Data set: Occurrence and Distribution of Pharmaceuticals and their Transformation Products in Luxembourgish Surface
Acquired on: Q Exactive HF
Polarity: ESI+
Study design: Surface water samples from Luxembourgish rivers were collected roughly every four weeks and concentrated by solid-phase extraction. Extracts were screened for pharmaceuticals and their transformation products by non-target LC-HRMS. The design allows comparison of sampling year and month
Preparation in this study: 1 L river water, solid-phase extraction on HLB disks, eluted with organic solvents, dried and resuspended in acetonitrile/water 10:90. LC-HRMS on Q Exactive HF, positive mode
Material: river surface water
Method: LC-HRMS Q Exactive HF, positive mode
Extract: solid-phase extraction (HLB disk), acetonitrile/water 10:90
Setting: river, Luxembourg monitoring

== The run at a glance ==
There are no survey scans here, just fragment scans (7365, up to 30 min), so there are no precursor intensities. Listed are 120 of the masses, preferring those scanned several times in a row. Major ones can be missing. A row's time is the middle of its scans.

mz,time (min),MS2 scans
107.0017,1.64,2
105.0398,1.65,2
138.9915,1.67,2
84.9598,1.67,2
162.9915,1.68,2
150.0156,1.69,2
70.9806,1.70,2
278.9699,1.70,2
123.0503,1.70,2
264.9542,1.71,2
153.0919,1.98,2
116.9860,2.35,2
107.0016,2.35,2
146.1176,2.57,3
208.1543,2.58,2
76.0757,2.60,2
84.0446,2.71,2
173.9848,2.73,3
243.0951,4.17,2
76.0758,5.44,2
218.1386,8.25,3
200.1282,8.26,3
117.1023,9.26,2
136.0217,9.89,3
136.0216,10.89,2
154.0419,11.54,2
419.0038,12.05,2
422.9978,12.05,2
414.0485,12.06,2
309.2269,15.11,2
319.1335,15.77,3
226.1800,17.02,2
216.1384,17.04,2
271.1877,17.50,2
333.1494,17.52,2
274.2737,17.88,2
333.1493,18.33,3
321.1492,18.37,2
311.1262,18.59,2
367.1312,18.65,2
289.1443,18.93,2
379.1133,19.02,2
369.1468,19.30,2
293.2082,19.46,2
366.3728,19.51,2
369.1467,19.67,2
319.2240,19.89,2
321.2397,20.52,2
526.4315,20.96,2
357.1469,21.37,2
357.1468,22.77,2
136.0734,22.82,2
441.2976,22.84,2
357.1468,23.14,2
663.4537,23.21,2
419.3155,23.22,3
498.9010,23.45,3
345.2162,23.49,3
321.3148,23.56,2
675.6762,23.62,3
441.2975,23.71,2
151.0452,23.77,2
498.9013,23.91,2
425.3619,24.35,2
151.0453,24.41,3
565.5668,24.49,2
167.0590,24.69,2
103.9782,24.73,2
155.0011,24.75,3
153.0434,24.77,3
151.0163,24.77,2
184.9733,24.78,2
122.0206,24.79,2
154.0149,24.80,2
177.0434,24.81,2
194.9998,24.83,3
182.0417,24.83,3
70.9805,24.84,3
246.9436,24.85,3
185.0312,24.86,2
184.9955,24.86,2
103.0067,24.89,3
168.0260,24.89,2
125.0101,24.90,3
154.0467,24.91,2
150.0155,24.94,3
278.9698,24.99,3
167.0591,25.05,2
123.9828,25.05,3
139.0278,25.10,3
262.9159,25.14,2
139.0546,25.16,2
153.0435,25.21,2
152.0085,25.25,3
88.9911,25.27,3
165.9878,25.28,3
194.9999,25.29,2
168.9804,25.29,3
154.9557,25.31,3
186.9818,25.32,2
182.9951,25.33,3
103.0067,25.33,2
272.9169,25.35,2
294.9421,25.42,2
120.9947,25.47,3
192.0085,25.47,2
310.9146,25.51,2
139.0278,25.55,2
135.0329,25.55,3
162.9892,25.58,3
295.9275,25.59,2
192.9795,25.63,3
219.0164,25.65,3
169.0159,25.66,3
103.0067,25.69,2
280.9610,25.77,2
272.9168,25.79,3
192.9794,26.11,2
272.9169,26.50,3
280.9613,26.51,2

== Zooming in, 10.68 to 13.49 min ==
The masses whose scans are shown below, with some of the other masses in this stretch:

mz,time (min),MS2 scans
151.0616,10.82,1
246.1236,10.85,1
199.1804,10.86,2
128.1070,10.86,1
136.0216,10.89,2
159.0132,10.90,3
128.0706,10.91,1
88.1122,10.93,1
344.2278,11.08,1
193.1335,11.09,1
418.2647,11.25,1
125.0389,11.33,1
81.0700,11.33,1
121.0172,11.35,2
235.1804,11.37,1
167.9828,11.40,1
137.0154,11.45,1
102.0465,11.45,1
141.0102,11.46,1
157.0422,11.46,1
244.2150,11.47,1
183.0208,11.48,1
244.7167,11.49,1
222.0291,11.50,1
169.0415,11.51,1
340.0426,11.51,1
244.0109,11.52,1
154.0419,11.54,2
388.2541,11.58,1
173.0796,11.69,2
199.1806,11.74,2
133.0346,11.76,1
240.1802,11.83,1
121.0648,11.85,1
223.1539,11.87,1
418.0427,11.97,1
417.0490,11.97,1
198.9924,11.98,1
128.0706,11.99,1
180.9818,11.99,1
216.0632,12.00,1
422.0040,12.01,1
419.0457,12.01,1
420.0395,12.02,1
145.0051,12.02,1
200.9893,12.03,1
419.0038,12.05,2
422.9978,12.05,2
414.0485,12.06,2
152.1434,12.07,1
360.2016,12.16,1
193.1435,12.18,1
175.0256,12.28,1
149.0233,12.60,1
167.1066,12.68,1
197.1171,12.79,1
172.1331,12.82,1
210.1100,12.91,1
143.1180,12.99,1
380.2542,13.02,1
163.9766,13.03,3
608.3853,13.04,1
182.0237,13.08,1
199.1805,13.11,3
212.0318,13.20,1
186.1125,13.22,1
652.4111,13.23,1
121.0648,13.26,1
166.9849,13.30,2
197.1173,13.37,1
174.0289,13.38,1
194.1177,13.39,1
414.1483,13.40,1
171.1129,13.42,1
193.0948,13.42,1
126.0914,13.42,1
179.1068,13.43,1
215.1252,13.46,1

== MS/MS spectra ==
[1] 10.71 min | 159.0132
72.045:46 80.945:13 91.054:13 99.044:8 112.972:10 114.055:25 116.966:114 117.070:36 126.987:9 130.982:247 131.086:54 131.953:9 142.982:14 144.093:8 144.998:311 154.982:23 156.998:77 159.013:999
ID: Losses from the precursor: C2H4 to 130.982, C3H6 to 116.966. No formula scored well. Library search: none.

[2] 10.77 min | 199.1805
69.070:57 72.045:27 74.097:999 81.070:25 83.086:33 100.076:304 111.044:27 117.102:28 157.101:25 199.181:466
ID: Tentatively 3-cyclohexyl-1,1-diethylurea, CCN(CC)C(=O)NC1CCCCC1 or a related isomer (C11H22N2O, [M+H]+). Estimated probability 0.51. Class: Organic carbonic acids and derivatives.
Peaks:
- 69.070 C5H9+
- 74.097 C4H12N+
- 100.076 C5H10NO+
- 199.181 C11H23N2O+ precursor
Chance of each structure for C11H22N2O [M+H]+:
- 0.28 3-cyclohexyl-1,1-diethylurea, CCN(CC)C(=O)NC1CCCCC1
- 0.72 not listed

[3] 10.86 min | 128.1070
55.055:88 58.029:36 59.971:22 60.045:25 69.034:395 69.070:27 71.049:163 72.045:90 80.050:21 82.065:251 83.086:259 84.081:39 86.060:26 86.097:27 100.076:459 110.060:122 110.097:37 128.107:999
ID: Ion C7H14NO+, likely [M+H]+ of C7H13NO; structure open. Estimated probability 0.82.
Peaks:
- 55.055 C4H7+
- 58.029 C2H4NO+
- 60.045 C2H6NO+
- 69.034 C4H5O+
- 69.070 C5H9+
- 71.049 C4H7O+
- 72.045 C3H6NO+
- 80.050 C5H6N+
- 82.065 C5H8N+
- 83.086 C6H11+
- 84.081 C5H10N+
- 86.060 C4H8NO+
- 86.097 C5H12N+
- 100.076 C5H10NO+
- 110.097 C7H12N+
- 128.107 C7H14NO+ precursor

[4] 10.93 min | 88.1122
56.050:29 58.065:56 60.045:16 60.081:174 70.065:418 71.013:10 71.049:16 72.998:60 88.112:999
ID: Ion C5H14N+, likely [M+H]+ of C5H13N; structure open.

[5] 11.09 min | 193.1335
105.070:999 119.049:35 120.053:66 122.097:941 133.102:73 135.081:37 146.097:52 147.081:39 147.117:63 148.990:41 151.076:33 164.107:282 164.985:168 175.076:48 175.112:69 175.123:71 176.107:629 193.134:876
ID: [M+H]+ of C11H16N2O, probably 3-amino-N-(2-phenylethyl)propanamide, NCCC(=O)NCCc1ccccc1. Estimated probability 0.74. Class: Carboxylic acids and derivatives.
Peaks:
- 105.070 C8H9+ (*CCc1ccccc1)
- 122.097 C8H12N+ (*NCCc1ccccc1)
- 133.102 C10H13+
- 146.097 C10H12N+
- 164.107 C10H14NO+
- 175.123 C11H15N2+
- 176.107 C11H14NO+
- 193.134 C11H17N2O+ precursor
Chance of each structure for C11H16N2O [M+H]+:
- 0.74 3-amino-N-(2-phenylethyl)propanamide, NCCC(=O)NCCc1ccccc1
- 0.26 not listed

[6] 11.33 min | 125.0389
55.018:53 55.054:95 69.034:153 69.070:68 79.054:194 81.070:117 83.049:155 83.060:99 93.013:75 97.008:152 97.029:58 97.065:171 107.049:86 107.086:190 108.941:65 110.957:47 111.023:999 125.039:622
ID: Losses from the precursor: C2H4 to 97.008. No formula scored well. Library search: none.

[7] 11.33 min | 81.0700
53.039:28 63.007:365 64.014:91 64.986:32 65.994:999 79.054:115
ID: The ion is C6H9+. May be an in-source fragment.

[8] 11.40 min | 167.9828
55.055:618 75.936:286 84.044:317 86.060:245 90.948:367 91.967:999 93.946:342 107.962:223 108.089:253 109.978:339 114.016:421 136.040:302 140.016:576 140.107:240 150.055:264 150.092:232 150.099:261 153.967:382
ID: Losses from the precursor: C2H4O2 to 107.962. No formula scored well. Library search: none.

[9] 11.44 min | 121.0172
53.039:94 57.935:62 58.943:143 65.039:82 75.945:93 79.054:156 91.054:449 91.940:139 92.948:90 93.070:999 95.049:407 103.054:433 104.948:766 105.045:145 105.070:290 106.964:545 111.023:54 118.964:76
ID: No formula scored well. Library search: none.

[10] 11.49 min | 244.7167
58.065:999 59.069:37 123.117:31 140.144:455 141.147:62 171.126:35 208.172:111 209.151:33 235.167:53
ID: No formula scored well. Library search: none.

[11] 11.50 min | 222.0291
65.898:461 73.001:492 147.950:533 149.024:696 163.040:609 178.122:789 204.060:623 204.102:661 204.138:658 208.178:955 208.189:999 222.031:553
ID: The ion is C9H10ClNNaO2+. This ion alone may not settle the call.

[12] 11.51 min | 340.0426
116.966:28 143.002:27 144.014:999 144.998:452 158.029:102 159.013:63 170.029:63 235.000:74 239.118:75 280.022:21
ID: Ranked ion formulas (unconfirmed): C10H15NO10P+ 0.17. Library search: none.

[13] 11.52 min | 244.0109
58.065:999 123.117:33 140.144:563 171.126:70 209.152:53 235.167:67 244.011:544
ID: Low-mass fragments fit 58.065 C3H8N+. No formula scored well. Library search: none.

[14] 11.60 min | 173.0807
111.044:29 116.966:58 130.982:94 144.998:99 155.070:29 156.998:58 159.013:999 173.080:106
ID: Ion formula probably C8H13O4+. May be an in-source fragment. Some main peaks are unassigned, so the spectrum may be mixed.

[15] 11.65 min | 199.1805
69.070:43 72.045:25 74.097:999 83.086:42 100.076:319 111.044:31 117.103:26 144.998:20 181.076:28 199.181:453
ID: Tentatively 3-cyclohexyl-1,1-diethylurea, CCN(CC)C(=O)NC1CCCCC1 or a related isomer (C11H22N2O, [M+H]+). Estimated probability 0.51. Class: Organic carbonic acids and derivatives.
Peaks:
- 69.070 C5H9+
- 74.097 C4H12N+
- 83.086 C6H11+
- 100.076 C5H10NO+
- 199.181 C11H23N2O+ precursor
Chance of each structure for C11H22N2O [M+H]+:
- 0.28 3-cyclohexyl-1,1-diethylurea, CCN(CC)C(=O)NC1CCCCC1
- 0.72 not listed

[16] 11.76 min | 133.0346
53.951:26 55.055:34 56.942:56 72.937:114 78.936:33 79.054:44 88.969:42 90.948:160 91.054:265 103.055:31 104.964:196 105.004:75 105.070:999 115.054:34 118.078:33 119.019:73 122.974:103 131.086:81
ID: No formula scored well. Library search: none.

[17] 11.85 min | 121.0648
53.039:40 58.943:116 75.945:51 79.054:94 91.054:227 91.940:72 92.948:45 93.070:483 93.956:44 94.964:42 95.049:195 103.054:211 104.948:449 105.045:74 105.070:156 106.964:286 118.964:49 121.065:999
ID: The ion is C8H9O+.

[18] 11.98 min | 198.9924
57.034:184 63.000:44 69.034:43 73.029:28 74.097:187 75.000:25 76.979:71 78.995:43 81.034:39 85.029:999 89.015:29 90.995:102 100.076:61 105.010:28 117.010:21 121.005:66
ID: Low-mass fragments fit 57.034 C3H5O+. No formula scored well. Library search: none.

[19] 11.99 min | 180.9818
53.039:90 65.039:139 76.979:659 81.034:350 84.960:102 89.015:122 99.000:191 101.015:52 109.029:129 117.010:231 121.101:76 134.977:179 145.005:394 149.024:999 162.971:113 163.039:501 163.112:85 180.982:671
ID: Ion formula probably C6H7Cl2O2+. Estimated probability 0.77.
Peaks:
- 53.039 C4H5+
- 65.039 C5H5+
- 76.979 C2H2ClO+
- 81.034 C5H5O+
- 84.960 CH3Cl2+
- 89.015 C4H6Cl+
- 99.000 C5H4Cl+
- 101.015 C5H6Cl+
- 117.010 C5H6ClO+
- 134.977 C5H5Cl2+
- 145.005 C6H6ClO2+
- 162.971 C6H5Cl2O+
- 180.982 C6H7Cl2O2+ precursor
Chance of each structure for C6H6Cl2O2 [M+H]+:
- 0.36 1,6-dichlorohex-3-ene-2,5-dione, O=C(C=CC(=O)CCl)CCl
- 0.04 4-chlorobut-2-ynyl 2-chloroacetate, O=C(CCl)OCC#CCCl
- 0.03 4-(chloromethyl)-3-(chloromethylidene)oxolan-2-one, O=C1OCC(CCl)C1=CCl
- 0.57 not listed

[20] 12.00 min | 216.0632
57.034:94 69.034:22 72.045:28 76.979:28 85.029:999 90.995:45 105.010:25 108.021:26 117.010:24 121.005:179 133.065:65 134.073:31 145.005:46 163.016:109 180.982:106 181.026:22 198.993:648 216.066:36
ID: Low-mass fragments fit 85.029 C4H5O2+, 57.034 C3H5O+. No formula scored well. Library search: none.

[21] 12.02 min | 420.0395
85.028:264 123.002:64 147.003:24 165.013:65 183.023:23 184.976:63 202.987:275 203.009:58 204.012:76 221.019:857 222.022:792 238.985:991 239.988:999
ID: Low-mass fragments fit 85.028 C4H5O2+. No formula scored well. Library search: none.

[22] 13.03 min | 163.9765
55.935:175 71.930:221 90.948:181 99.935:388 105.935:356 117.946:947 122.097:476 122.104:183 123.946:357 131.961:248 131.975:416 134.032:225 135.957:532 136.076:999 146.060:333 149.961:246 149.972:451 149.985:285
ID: Reads as inorganic or metal-containing ion. Estimated probability 0.80.

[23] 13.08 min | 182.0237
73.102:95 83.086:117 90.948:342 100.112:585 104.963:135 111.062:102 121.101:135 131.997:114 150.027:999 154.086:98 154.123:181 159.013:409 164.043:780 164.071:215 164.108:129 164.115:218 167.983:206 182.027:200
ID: Likely iron adduct ion: FeC4H14O4+. A better scan would help confirm this. Estimated probability 0.93.

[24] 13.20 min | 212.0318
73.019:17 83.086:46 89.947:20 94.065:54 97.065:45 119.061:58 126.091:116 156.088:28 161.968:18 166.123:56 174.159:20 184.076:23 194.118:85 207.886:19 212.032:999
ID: No formula scored well. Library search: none.

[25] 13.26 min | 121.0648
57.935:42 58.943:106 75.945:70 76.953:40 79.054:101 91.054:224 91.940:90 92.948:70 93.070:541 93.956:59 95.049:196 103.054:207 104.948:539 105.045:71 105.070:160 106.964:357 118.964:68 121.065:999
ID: The ion is C8H9O+.

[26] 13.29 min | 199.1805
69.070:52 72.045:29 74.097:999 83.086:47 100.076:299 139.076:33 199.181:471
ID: Tentatively 3-cyclohexyl-1,1-diethylurea, CCN(CC)C(=O)NC1CCCCC1 or a related isomer (C11H22N2O, [M+H]+). Estimated probability 0.50. Class: Organic carbonic acids and derivatives.
Peaks:
- 69.070 C5H9+
- 74.097 C4H12N+
- 83.086 C6H11+
- 100.076 C5H10NO+
- 199.181 C11H23N2O+ precursor
Chance of each structure for C11H22N2O [M+H]+:
- 0.28 3-cyclohexyl-1,1-diethylurea, CCN(CC)C(=O)NC1CCCCC1
- 0.72 not listed

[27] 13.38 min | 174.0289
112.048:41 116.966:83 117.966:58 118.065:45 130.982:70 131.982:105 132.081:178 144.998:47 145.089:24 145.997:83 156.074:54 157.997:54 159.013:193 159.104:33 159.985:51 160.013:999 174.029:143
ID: Losses from the precursor: C3H6 to 131.982. No formula scored well. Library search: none.

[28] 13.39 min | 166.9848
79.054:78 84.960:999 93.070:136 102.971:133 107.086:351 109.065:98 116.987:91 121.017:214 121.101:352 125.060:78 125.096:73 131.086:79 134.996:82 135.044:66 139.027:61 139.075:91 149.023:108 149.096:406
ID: No formula scored well. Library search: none.

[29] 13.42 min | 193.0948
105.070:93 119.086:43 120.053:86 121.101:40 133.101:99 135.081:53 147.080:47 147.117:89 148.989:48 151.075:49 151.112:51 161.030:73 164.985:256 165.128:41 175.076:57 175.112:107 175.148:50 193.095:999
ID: No formula scored well. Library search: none.

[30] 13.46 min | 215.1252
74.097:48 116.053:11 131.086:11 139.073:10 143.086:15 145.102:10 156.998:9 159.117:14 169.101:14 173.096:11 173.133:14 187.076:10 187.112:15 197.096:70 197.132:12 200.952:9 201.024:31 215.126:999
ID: Low-mass fragments fit 74.097 C4H12N+. No formula scored well. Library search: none.

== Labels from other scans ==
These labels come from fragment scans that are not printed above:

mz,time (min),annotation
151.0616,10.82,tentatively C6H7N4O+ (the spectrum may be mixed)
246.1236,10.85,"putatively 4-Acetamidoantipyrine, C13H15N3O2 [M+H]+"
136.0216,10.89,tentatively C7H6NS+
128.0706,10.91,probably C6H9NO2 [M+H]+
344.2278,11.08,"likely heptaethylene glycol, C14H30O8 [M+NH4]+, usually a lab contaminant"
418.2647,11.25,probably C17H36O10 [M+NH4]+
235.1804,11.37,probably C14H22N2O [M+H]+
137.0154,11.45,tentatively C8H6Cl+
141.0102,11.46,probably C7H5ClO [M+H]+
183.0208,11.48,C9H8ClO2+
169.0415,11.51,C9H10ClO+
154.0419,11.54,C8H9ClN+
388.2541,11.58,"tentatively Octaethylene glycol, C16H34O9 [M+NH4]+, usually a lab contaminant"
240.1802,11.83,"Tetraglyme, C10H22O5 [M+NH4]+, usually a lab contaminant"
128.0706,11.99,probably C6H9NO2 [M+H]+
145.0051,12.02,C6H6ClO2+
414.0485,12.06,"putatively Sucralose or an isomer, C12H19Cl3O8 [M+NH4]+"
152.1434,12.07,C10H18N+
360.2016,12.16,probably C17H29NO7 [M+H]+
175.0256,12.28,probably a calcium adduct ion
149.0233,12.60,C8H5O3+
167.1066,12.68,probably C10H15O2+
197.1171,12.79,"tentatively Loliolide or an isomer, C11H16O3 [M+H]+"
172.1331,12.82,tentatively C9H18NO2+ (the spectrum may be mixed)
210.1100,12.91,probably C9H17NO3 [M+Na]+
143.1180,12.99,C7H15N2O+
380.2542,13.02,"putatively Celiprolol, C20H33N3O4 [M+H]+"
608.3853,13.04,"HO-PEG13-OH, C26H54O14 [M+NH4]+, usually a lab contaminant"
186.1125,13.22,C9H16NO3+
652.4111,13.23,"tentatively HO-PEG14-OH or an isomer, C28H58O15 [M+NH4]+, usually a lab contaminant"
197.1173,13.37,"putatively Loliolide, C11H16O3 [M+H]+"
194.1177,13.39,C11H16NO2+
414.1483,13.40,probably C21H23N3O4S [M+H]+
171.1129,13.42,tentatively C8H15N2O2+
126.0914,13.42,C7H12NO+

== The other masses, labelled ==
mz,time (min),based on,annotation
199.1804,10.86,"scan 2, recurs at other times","tentatively 3-cyclohexyl-1,1-diethylurea or an isomer, C11H22N2O [M+H]+ (perhaps background, or a peak's tail)"
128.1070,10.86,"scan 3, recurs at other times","probably C7H13NO [M+H]+ (perhaps background, or a peak's tail)"
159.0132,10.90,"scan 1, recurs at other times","not assigned (perhaps background, or a peak's tail)"
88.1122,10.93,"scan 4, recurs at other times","probably C5H13N [M+H]+ (perhaps background, or a peak's tail)"
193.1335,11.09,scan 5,"likely 3-amino-N-(2-phenylethyl)propanamide, C11H16N2O [M+H]+"
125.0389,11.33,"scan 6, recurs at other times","not assigned (perhaps background, or a peak's tail)"
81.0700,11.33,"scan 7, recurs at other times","probably C6H9+ (perhaps background, or a peak's tail)"
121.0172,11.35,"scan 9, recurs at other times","not assigned (perhaps background, or a peak's tail)"
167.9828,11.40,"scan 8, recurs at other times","not assigned (perhaps background, or a peak's tail)"
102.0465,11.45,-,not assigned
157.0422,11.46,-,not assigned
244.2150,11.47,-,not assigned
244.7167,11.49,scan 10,not assigned
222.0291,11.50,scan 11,probably C9H10ClNNaO2+
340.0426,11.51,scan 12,not assigned
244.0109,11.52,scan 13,not assigned
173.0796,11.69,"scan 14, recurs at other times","tentatively C8H13O4+ (the spectrum may be mixed) (perhaps background, or a peak's tail)"
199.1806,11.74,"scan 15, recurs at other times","tentatively 3-cyclohexyl-1,1-diethylurea or an isomer, C11H22N2O [M+H]+ (perhaps background, or a peak's tail)"
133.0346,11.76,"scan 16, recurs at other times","not assigned (perhaps background, or a peak's tail)"
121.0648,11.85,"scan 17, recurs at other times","probably C8H9O+ (perhaps background, or a peak's tail)"
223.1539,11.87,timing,"probably [M+H]+ of the molecule that gives 240.1802 (Tetraglyme), usually a lab contaminant"
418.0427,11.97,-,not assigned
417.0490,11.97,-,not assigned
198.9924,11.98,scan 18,not assigned
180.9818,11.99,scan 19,tentatively C6H7Cl2O2+
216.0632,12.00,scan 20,not assigned
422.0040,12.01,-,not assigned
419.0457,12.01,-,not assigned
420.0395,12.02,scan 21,not assigned
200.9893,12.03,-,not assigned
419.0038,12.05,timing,probably [M+Na]+ of the molecule that gives 414.0485 (putatively Sucralose or an isomer)
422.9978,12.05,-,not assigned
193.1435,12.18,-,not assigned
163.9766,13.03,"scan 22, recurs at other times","probably an inorganic or metal-containing ion (perhaps background, or a peak's tail)"
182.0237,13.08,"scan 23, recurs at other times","probably an iron adduct ion (perhaps background, or a peak's tail)"
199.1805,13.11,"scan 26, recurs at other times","tentatively 3-cyclohexyl-1,1-diethylurea or an isomer, C11H22N2O [M+H]+ (perhaps background, or a peak's tail)"
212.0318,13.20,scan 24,not assigned
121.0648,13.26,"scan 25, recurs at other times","probably C8H9O+ (perhaps background, or a peak's tail)"
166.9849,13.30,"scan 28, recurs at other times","not assigned (perhaps background, or a peak's tail)"
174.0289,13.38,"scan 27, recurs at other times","not assigned (perhaps background, or a peak's tail)"
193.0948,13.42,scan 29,not assigned
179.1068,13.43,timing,probably [M+H-H2O]+ of the molecule that gives 197.1173 (putatively Loliolide)
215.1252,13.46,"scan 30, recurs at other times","not assigned (perhaps background, or a peak's tail)"

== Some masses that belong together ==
- At 11.83 min, 2 masses probably come from one molecule, Tetraglyme (C10H22O5), usually a lab contaminant: 240.1802 [M+NH4]+ and 223.1539 [M+H]+.
- At 12.06 min, 2 masses probably come from one molecule, putatively Sucralose or an isomer (C12H19Cl3O8): 414.0485 [M+NH4]+ and 419.0038 [M+Na]+.
- At 13.37 min, 2 masses probably come from one molecule, putatively Loliolide (C11H16O3): 197.1173 [M+H]+ and 179.1068 [M+H-H2O]+.